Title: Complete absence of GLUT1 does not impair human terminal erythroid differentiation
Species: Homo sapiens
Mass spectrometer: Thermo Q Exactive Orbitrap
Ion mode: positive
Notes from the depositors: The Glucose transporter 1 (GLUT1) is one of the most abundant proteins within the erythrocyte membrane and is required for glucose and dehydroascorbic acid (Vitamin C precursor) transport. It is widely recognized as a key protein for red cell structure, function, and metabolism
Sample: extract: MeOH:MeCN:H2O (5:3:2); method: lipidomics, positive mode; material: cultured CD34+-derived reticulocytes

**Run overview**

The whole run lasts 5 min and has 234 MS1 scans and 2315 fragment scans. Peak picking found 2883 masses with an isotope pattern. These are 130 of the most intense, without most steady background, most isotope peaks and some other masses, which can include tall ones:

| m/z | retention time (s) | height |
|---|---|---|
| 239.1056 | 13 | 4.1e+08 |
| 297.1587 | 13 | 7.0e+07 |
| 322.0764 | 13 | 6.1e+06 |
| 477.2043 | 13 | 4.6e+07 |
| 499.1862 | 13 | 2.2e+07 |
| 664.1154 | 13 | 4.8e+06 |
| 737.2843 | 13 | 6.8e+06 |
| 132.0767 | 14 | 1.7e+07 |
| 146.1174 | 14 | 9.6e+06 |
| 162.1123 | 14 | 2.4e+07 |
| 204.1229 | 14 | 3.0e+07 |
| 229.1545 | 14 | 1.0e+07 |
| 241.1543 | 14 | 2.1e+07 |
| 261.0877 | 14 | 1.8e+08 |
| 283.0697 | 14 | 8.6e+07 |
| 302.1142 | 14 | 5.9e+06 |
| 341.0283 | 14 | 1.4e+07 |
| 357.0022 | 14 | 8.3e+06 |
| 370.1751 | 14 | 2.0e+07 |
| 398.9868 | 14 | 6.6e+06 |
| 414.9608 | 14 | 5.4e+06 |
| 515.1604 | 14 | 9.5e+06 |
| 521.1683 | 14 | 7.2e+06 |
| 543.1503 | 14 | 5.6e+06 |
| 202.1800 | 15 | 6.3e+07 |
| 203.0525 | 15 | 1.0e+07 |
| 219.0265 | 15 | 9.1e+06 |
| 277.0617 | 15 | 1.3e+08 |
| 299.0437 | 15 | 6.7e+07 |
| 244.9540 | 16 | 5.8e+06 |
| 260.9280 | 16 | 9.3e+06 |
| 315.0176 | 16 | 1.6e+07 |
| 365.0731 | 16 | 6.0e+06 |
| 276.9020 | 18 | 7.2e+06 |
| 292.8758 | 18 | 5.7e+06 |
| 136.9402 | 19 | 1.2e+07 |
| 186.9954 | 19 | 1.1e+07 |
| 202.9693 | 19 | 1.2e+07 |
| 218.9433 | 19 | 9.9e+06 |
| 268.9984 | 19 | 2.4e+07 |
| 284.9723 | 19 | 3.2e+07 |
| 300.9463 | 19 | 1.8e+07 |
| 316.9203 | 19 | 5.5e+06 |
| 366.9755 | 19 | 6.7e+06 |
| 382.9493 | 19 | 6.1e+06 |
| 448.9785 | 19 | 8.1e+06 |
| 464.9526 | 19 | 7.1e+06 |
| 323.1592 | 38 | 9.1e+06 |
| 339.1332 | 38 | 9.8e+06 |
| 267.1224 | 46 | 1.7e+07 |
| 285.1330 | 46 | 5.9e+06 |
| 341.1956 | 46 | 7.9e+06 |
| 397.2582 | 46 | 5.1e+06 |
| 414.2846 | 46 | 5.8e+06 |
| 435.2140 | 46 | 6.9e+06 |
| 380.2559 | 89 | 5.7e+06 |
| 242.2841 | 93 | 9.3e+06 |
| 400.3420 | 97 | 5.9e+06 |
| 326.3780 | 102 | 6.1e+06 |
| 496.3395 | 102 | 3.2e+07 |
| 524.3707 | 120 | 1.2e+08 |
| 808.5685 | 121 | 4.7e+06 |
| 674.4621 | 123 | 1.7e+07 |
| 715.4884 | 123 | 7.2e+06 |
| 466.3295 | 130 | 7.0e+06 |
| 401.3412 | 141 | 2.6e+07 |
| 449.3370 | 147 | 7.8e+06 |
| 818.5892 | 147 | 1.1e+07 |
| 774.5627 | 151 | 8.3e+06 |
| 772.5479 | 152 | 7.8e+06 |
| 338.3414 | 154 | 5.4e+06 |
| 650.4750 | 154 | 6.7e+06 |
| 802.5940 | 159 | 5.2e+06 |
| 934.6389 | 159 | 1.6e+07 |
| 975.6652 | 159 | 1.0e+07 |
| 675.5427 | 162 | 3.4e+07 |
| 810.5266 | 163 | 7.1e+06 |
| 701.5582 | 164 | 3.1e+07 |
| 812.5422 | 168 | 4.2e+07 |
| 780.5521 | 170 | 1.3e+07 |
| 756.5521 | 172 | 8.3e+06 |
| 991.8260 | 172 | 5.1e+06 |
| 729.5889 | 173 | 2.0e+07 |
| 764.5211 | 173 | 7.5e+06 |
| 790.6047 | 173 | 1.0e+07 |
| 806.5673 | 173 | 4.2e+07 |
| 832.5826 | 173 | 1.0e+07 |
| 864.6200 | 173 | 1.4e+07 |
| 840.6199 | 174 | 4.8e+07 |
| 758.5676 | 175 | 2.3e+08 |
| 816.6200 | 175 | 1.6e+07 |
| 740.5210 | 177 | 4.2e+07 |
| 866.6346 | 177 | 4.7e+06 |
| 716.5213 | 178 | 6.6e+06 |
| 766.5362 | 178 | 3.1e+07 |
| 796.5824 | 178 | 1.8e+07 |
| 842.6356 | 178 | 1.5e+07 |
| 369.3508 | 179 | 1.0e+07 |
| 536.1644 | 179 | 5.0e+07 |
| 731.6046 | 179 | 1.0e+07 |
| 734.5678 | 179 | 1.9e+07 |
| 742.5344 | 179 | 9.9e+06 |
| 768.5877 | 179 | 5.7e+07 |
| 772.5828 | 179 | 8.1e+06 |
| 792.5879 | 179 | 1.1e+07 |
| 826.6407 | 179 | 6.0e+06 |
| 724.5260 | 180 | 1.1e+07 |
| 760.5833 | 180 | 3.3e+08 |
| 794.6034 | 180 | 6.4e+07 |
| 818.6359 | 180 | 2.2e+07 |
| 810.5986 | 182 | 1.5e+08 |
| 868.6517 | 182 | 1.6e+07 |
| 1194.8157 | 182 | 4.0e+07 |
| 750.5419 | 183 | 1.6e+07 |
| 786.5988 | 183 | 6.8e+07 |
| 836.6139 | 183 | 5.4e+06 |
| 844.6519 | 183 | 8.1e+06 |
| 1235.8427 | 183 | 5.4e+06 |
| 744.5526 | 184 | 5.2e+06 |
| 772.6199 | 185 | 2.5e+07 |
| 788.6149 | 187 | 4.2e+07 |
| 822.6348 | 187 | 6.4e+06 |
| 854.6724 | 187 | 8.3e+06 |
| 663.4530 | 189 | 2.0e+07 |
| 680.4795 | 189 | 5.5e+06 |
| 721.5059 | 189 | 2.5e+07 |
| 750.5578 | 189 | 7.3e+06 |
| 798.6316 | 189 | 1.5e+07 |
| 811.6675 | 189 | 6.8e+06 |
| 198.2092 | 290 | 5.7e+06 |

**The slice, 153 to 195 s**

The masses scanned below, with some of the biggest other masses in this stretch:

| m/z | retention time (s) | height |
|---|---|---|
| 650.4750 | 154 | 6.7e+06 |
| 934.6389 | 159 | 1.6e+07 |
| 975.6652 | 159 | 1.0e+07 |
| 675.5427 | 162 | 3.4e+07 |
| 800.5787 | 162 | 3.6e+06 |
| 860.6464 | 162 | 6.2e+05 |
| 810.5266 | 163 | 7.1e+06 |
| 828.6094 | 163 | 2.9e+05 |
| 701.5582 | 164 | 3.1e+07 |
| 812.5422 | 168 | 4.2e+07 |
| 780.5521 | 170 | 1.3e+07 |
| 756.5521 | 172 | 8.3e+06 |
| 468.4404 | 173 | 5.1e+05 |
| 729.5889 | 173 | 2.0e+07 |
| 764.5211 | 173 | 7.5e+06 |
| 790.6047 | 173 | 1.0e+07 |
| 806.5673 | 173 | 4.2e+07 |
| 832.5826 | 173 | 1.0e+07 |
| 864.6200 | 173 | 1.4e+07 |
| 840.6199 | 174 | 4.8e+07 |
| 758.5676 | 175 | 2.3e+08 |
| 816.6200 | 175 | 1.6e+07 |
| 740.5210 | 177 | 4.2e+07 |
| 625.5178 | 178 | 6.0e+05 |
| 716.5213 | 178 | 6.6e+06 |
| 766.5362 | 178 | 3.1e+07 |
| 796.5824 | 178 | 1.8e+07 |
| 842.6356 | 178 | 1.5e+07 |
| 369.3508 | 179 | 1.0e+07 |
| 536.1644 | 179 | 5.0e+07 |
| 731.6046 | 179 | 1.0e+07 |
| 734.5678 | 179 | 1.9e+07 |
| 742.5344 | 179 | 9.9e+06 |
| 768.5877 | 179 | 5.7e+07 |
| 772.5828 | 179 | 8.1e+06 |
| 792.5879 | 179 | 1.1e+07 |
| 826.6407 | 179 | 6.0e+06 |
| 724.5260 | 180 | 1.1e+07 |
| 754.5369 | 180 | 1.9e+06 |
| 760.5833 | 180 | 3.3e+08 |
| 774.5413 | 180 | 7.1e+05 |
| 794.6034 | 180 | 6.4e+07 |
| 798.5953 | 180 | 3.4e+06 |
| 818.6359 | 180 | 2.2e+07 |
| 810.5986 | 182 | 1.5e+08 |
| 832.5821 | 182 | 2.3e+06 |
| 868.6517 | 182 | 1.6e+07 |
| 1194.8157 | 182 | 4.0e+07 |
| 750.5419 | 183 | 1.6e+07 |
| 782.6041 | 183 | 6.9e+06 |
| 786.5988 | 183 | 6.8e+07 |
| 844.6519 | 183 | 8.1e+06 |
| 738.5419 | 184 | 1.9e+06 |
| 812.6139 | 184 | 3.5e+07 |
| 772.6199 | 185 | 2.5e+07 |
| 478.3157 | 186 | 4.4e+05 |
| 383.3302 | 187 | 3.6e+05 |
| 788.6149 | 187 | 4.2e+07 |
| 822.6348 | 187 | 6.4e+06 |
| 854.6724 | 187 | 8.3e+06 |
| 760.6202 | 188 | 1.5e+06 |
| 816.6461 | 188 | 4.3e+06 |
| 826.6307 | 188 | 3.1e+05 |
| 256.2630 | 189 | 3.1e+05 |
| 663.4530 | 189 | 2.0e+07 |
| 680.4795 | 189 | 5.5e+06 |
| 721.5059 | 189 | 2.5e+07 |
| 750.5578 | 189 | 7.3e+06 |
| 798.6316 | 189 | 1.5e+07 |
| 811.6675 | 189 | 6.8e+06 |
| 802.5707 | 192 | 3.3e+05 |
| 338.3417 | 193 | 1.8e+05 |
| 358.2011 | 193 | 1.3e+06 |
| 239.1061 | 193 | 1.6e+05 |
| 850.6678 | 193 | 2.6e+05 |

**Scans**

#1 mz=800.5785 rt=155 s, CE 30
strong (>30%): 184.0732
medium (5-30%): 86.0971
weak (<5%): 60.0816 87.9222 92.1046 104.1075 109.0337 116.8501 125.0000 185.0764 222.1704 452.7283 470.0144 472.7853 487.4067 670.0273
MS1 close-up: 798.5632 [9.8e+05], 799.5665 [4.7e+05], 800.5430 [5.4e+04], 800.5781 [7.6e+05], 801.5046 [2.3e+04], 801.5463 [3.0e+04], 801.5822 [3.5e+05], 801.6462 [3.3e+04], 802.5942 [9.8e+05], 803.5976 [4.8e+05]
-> Tentative composition C44H83NO9P+. Class: Glycerophospholipids.
Assigned peaks: 86.0971 C5H12N+ | 184.0732 C5H15NO4P+

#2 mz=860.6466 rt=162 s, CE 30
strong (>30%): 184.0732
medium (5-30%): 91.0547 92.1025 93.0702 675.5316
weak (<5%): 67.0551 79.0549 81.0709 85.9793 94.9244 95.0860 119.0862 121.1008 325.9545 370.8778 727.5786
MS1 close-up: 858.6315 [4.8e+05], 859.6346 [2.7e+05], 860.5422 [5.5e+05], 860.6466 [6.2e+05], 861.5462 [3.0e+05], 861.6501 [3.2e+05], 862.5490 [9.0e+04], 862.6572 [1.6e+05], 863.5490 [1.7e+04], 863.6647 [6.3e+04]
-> By mass alone: 93.0702 C7H9+, 91.0547 C7H7+. No formula scored well. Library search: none.

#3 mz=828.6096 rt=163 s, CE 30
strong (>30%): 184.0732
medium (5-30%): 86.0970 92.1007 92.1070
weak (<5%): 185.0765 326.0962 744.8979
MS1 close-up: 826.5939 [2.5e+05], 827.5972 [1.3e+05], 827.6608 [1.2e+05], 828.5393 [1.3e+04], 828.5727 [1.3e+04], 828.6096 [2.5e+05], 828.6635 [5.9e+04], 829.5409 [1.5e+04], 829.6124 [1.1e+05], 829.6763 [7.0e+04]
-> Probably PC 38:3;O, C46H86NO9P, as [M+H]+. This scan alone may not settle the call.
Assigned peaks: 86.0970 C5H12N+ | 184.0732 C5H15NO4P+

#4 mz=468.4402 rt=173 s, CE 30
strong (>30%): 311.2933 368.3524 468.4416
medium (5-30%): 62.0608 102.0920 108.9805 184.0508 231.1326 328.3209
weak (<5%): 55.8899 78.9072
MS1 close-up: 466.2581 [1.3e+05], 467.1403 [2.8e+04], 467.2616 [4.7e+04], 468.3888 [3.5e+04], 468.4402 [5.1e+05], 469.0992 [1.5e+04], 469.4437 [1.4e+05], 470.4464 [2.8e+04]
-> [M+H]+ of C29H57NO3; a weak lead is CCCCCCCCCCCCCCCCCC(=O)OCCN1C(C)(C)CC(O)CC1(C)C or something close to it. Class: Fatty Acyls.
Assigned peaks: 62.0608 C2H8NO+ | 102.0920 C5H12NO+ | 368.3524 C23H46NO2+ | 468.4416 precursor

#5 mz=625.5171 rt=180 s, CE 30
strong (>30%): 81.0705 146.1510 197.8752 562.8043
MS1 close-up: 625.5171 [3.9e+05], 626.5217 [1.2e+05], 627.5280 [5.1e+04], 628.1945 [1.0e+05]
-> Ion formula C41H69O4+; adduct and structure open. This scan alone may not settle the call. Some main peaks are unassigned, so the spectrum may be mixed.

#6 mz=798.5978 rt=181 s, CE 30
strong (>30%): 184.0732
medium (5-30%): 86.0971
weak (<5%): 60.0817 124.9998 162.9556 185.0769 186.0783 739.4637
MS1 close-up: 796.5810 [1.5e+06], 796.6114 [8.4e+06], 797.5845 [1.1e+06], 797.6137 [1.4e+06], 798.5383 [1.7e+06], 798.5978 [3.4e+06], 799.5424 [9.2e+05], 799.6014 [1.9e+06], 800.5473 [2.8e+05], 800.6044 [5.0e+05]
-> Tentative composition C45H85NO8P+. Class: Glycerophospholipids.
Assigned peaks: 86.0971 C5H12N+ | 184.0732 C5H15NO4P+

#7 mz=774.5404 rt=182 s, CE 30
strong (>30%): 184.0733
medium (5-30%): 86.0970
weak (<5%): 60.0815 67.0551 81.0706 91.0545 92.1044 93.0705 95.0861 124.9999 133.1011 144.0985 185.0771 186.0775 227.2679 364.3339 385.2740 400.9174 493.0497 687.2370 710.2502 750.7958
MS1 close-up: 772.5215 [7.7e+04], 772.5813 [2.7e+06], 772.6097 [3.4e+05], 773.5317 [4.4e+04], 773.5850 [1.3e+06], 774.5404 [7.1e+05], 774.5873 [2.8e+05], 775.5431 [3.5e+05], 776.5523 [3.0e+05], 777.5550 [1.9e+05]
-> Ion formula C45H77NO7P+; adduct and structure open. Class: Glycerophospholipids. This scan alone may not settle the call.
Assigned peaks: 86.0970 C5H12N+ | 184.0733 C5H15NO4P+ | 385.2740 C25H37O3+

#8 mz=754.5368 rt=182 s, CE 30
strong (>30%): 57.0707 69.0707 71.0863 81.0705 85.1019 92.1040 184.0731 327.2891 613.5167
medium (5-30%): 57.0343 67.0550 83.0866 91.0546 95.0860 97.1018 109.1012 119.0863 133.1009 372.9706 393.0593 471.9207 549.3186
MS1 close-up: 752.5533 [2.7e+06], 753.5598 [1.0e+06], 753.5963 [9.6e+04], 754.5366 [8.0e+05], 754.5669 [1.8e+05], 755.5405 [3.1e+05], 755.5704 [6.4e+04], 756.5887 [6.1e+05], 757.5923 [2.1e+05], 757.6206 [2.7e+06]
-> Ion formula C42H77NO8P+; adduct and structure open. Class: Glycerophospholipids. This scan alone may not settle the call.
Assigned peaks: 57.0343 C3H5O+ | 57.0707 C4H9+ | 67.0550 C5H7+ | 69.0707 C5H9+ | 71.0863 C5H11+ | 81.0705 C6H9+ | 83.0866 C6H11+ | 85.1019 C6H13+ | 91.0546 C7H7+ | 95.0860 C7H11+ | 97.1018 C7H13+ | 109.1012 C8H13+ | 119.0863 C9H11+ | 133.1009 C10H13+ | 184.0731 C5H15NO4P+

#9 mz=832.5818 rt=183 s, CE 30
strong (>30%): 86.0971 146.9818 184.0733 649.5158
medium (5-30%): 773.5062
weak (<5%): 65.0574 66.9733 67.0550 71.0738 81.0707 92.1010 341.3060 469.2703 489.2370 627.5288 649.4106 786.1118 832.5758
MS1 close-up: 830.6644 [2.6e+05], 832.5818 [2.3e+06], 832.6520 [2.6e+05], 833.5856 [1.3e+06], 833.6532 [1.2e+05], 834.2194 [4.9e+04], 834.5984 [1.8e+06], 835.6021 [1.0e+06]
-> Ion formula C46H84NNaO8P+; adduct and structure open. Class: Glycerophospholipids.
Assigned peaks: 86.0971 C5H12N+ | 146.9818 C2H5NaO4P+ | 341.3060 C21H41O3+ | 832.5758 precursor

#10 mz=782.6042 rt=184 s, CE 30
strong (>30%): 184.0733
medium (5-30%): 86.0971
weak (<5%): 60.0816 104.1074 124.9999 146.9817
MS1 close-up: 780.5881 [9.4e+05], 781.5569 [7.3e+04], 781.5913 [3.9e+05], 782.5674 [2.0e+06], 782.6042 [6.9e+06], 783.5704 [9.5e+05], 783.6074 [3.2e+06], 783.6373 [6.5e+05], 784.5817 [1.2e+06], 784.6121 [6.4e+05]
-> Tentative composition C45H85NO7P+.
Assigned peaks: 86.0971 C5H12N+ | 184.0733 C5H15NO4P+

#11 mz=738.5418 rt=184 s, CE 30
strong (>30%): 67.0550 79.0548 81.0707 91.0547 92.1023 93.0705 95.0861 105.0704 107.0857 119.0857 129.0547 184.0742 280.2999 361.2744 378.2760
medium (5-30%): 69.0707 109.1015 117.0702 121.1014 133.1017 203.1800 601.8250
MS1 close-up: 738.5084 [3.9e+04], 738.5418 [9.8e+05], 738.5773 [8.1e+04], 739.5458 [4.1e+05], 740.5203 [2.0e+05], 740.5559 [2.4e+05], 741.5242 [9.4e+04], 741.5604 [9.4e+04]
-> Ion formula C42H77NO7P+; adduct and structure open. Class: Glycerophospholipids.
Assigned peaks: 67.0550 C5H7+ | 69.0707 C5H9+ | 79.0548 C6H7+ | 81.0707 C6H9+ | 91.0547 C7H7+ | 93.0705 C7H9+ | 95.0861 C7H11+ | 105.0704 C8H9+ | 107.0857 C8H11+ | 109.1015 C8H13+ | 117.0702 C9H9+ | 119.0857 C9H11+ | 121.1014 C9H13+ | 129.0547 C6H9O3+ | 133.1017 C10H13+ | 184.0742 C5H15NO4P+ | 203.1800 C15H23+ | 280.2999 C19H38N+ | 361.2744 C23H37O3+

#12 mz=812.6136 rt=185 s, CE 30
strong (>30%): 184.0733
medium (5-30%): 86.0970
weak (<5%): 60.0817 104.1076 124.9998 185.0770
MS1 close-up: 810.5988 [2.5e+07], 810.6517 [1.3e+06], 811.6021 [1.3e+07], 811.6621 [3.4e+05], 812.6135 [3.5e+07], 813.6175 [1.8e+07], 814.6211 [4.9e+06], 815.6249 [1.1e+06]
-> Lipid: PC 38:3 (C46H86NO8P, [M+H]+).
Assigned peaks: 86.0970 C5H12N+ | 184.0733 C5H15NO4P+

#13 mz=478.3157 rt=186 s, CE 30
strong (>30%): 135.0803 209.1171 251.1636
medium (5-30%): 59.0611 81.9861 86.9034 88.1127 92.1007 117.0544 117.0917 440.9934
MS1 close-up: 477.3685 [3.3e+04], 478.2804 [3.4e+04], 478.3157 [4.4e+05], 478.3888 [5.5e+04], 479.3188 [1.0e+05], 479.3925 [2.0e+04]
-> Tentative composition C27H44NO6+. Class: Benzene and substituted derivatives.
Assigned peaks: 117.0544 C5H9O3+ | 117.0917 C6H13O2+ | 135.0803 C9H11O+ | 209.1171 C12H17O3+

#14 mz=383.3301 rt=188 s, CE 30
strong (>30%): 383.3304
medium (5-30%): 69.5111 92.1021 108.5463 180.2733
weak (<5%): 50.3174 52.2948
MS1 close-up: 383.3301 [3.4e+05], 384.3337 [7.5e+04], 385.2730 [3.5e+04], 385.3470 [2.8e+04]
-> Tentative composition C27H43O+. This scan alone may not settle the call.

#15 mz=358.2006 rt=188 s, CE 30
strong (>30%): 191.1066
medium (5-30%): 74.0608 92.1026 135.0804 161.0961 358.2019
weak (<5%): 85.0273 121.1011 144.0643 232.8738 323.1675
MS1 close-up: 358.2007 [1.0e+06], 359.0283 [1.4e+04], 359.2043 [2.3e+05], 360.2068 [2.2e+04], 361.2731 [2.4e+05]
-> [M+NH4]+ of C21H24O4, probably Bisphenol A diglycidyl ether, CC(C)(c1ccc(OCC2CO2)cc1)c1ccc(OCC2CO2)cc1. Class: Benzene and substituted derivatives.
Assigned peaks: 135.0804 C9H11O+ | 161.0961 C11H13O+ | 191.1066 C12H15O2+ (piece *C(C)(C)c1ccc(OCC2CO2)cc1) | 358.2019 precursor
Candidates for C21H24O4 [M+NH4]+, with the chance of each: Bisphenol A diglycidyl ether, CC(C)(c1ccc(OCC2CO2)cc1)c1ccc(OCC2CO2)cc1, p=0.88 | none of these, p=0.12

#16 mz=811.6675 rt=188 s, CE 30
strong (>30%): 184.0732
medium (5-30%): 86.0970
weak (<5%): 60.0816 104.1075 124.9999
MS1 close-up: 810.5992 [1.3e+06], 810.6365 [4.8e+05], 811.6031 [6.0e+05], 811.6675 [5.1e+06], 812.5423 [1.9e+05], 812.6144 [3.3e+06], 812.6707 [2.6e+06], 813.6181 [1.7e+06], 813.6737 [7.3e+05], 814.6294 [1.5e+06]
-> sphingomyelin; SM 42:3;O2; C47H91N2O6P; [M+H]+.
Assigned peaks: 86.0970 C5H12N+ | 184.0732 C5H15NO4P+

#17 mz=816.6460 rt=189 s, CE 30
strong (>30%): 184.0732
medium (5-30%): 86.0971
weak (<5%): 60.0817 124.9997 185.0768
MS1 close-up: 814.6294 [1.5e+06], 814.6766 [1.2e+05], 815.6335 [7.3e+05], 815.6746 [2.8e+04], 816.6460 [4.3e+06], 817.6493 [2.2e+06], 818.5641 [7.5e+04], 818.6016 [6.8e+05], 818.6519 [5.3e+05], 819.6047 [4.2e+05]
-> [M+H]+ of PC 38:1, C46H90NO8P (rule-based lipid annotation).
Assigned peaks: 86.0971 C5H12N+ | 184.0732 C5H15NO4P+

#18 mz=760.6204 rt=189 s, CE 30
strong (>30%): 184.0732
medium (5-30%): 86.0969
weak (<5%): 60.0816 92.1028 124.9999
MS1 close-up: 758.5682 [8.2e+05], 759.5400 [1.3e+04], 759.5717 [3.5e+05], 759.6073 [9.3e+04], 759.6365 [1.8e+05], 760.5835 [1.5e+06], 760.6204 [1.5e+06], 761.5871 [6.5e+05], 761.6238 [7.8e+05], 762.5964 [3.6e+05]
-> ether phosphatidylcholine; PC O-35:1; C43H86NO7P; [M+H]+.
Assigned peaks: 86.0969 C5H12N+ | 184.0732 C5H15NO4P+

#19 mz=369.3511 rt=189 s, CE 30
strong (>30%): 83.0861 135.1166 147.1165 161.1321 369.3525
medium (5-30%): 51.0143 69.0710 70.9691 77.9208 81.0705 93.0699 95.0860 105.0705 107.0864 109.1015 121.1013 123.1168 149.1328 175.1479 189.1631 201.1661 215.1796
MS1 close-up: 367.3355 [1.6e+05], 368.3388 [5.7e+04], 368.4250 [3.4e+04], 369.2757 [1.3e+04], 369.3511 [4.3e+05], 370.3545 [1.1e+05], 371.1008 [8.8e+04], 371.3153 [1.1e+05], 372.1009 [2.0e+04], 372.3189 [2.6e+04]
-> Tentative composition C27H45+.
Assigned peaks: 69.0710 C5H9+ | 81.0705 C6H9+ | 83.0861 C6H11+ | 93.0699 C7H9+ | 95.0860 C7H11+ | 105.0705 C8H9+ | 107.0864 C8H11+ | 109.1015 C8H13+ | 121.1013 C9H13+ | 123.1168 C9H15+ | 135.1166 C10H15+ | 147.1165 C11H15+ | 149.1328 C11H17+ | 161.1321 C12H17+ | 175.1479 C13H19+ | 215.1796 C16H23+ | 369.3525 precursor

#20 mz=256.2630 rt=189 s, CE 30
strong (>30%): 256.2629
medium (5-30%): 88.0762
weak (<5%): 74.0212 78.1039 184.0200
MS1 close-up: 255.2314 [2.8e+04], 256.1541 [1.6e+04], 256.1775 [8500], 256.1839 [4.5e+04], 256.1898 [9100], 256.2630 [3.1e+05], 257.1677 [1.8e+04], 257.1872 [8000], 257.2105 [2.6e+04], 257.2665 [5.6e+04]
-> Tentative composition C16H34NO+.

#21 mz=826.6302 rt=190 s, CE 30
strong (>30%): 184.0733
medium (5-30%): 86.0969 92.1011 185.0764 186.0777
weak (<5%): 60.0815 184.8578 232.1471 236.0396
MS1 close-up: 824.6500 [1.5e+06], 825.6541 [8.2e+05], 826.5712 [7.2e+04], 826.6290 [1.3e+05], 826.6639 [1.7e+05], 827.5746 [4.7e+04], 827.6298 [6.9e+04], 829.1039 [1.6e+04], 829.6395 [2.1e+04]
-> Tentative composition C47H89NO8P+. The spectrum may be mixed.
Assigned peaks: 60.0815 C3H10N+ | 86.0969 C5H12N+ | 184.0733 C5H15NO4P+

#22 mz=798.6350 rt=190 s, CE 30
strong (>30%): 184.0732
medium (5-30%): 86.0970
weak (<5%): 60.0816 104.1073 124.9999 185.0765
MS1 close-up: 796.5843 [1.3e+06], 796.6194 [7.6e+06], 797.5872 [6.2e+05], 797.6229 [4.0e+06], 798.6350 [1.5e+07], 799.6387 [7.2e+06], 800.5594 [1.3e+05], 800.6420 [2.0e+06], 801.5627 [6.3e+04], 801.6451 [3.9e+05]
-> Level 3: PC O-38:3 | C46H88NO7P | [M+H]+.
Assigned peaks: 86.0970 C5H12N+ | 184.0732 C5H15NO4P+

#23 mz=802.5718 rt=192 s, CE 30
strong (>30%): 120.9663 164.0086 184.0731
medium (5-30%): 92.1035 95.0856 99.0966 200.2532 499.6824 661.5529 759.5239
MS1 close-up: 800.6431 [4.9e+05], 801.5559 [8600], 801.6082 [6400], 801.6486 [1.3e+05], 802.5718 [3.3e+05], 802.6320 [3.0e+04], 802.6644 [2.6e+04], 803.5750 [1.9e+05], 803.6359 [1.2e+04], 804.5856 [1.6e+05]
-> Ion formula C45H82NNaO7P+; adduct and structure open. Class: Glycerophospholipids. This ion alone may not settle the call.
Assigned peaks: 95.0856 C7H11+ | 164.0086 C2H8NNaO4P+

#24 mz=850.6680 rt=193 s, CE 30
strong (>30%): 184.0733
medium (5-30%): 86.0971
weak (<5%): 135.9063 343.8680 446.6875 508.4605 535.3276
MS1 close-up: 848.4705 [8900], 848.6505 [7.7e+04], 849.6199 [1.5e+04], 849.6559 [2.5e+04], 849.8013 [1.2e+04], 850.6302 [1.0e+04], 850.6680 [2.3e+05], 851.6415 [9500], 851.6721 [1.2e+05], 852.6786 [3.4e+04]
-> ether phosphatidylcholine; PC O-42:5; C50H92NO7P; [M+H]+.
Assigned peaks: 86.0971 C5H12N+ | 184.0733 C5H15NO4P+

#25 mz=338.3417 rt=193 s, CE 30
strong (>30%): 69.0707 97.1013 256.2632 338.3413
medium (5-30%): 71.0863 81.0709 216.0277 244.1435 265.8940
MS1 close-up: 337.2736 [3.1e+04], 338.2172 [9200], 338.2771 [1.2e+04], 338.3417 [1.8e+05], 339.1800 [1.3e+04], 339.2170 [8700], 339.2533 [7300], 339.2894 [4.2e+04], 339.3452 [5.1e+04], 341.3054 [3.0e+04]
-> Ion formula C22H44NO+; adduct and structure open.

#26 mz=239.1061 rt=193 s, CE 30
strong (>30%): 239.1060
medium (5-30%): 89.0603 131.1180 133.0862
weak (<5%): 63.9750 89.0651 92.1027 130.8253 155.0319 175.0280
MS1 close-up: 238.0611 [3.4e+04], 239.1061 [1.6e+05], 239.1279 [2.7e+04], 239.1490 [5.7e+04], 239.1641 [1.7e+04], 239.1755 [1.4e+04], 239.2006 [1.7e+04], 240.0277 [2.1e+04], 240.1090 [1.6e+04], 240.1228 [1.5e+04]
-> [M+H]+ of C8H18N2O4S; best candidate, uncertain: 4-(2-Hydroxyethyl)-1-piperazineethanesulfonic acid, O=S(=O)(O)CCN1CCN(CCO)CC1. This scan alone may not settle the call. The spectrum may be mixed.
Assigned peaks: 89.0603 C4H9O2+ | 131.1180 C6H15N2O+ | 133.0862 C6H13O3+ | 239.1060 precursor
Candidates for C8H18N2O4S [M+H]+, with the chance of each: 4-(2-Hydroxyethyl)-1-piperazineethanesulfonic acid, O=S(=O)(O)CCN1CCN(CCO)CC1, p=0.51 | none of these, p=0.49

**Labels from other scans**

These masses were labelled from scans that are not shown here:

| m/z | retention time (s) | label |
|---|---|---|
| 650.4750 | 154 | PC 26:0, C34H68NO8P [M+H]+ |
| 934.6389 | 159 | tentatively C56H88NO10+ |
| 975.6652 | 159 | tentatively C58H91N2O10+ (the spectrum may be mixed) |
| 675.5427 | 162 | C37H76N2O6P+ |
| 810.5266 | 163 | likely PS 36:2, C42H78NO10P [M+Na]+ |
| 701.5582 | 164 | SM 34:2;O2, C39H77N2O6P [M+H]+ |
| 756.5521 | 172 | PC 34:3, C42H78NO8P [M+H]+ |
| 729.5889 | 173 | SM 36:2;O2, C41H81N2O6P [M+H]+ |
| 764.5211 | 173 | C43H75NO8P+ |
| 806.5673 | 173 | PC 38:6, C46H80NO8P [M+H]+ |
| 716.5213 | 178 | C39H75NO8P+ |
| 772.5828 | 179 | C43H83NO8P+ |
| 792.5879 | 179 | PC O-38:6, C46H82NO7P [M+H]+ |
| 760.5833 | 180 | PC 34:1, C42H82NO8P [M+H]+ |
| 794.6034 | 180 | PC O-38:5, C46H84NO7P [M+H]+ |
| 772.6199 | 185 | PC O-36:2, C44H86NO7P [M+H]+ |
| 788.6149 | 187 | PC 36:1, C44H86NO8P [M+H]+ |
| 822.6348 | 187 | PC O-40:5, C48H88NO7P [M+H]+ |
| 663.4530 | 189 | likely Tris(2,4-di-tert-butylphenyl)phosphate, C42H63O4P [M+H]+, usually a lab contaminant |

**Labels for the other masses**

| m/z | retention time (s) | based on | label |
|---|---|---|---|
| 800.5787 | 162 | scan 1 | tentatively C44H83NO9P+ |
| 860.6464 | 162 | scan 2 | no label |
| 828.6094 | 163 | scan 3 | likely PC 38:3;O, C46H86NO9P [M+H]+ |
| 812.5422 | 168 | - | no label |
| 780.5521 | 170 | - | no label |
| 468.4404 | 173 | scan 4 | tentatively CCCCCCCCCCCCCCCCCC(=O)OCCN1C(C)(C)CC(O)CC1(C)C or an isomer, C29H57NO3 [M+H]+, usually a lab contaminant |
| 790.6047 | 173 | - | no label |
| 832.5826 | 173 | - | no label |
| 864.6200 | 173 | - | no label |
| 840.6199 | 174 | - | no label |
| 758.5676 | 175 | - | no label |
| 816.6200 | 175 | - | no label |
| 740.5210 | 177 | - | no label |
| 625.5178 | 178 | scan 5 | probably C41H69O4+ (the spectrum may be mixed) |
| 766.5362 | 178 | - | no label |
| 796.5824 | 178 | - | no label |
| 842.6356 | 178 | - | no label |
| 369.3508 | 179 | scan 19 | tentatively C27H45+ |
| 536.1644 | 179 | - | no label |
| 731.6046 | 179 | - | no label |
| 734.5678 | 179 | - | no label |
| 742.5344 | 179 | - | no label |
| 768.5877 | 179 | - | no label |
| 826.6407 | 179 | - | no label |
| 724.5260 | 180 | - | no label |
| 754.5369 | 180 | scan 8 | probably C42H77NO8P+ |
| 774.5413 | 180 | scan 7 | probably C45H77NO7P+ |
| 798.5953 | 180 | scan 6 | tentatively C45H85NO8P+ |
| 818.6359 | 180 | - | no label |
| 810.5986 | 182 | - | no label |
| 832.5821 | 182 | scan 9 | C46H84NNaO8P+ |
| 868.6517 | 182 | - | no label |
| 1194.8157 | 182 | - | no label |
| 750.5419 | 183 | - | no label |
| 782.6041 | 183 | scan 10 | tentatively C45H85NO7P+ |
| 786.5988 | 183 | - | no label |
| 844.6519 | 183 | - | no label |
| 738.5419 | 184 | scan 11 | C42H77NO7P+ |
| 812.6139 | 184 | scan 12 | PC 38:3, C46H86NO8P [M+H]+ |
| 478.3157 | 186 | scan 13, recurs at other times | tentatively C27H44NO6+ (perhaps background, or a peak's tail) |
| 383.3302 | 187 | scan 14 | tentatively C27H43O+ |
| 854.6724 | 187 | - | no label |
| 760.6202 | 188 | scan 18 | PC O-35:1, C43H86NO7P [M+H]+ |
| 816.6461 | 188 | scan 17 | PC 38:1, C46H90NO8P [M+H]+ |
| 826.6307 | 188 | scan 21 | tentatively C47H89NO8P+ (the spectrum may be mixed) |
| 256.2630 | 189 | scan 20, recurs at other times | tentatively C16H34NO+ (perhaps background, or a peak's tail) |
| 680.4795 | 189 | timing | probably [M+NH4]+ of the molecule that gives 663.4530 (likely Tris(2,4-di-tert-butylphenyl)phosphate), usually a lab contaminant |
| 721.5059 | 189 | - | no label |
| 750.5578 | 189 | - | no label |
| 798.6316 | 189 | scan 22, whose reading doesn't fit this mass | no label |
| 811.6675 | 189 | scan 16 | SM 42:3;O2, C47H91N2O6P [M+H]+ |
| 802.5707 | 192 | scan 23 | probably C45H82NNaO7P+ |
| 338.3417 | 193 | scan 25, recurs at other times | probably C22H44NO+ (perhaps background, or a peak's tail) |
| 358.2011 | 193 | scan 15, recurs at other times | likely Bisphenol A diglycidyl ether, C21H24O4 [M+NH4]+, usually a lab contaminant (perhaps background, or a peak's tail) |
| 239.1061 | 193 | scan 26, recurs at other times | tentatively 4-(2-Hydroxyethyl)-1-piperazineethanesulfonic acid, C8H18N2O4S [M+H]+ (the spectrum may be mixed), usually a lab contaminant (perhaps background, or a peak's tail) |
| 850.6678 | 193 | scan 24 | PC O-42:5, C50H92NO7P [M+H]+ |

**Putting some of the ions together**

- At 189 s, 2 masses probably come from one molecule, likely Tris(2,4-di-tert-butylphenyl)phosphate (C42H63O4P), usually a lab contaminant: 663.4530 [M+H]+ and 680.4795 [M+NH4]+.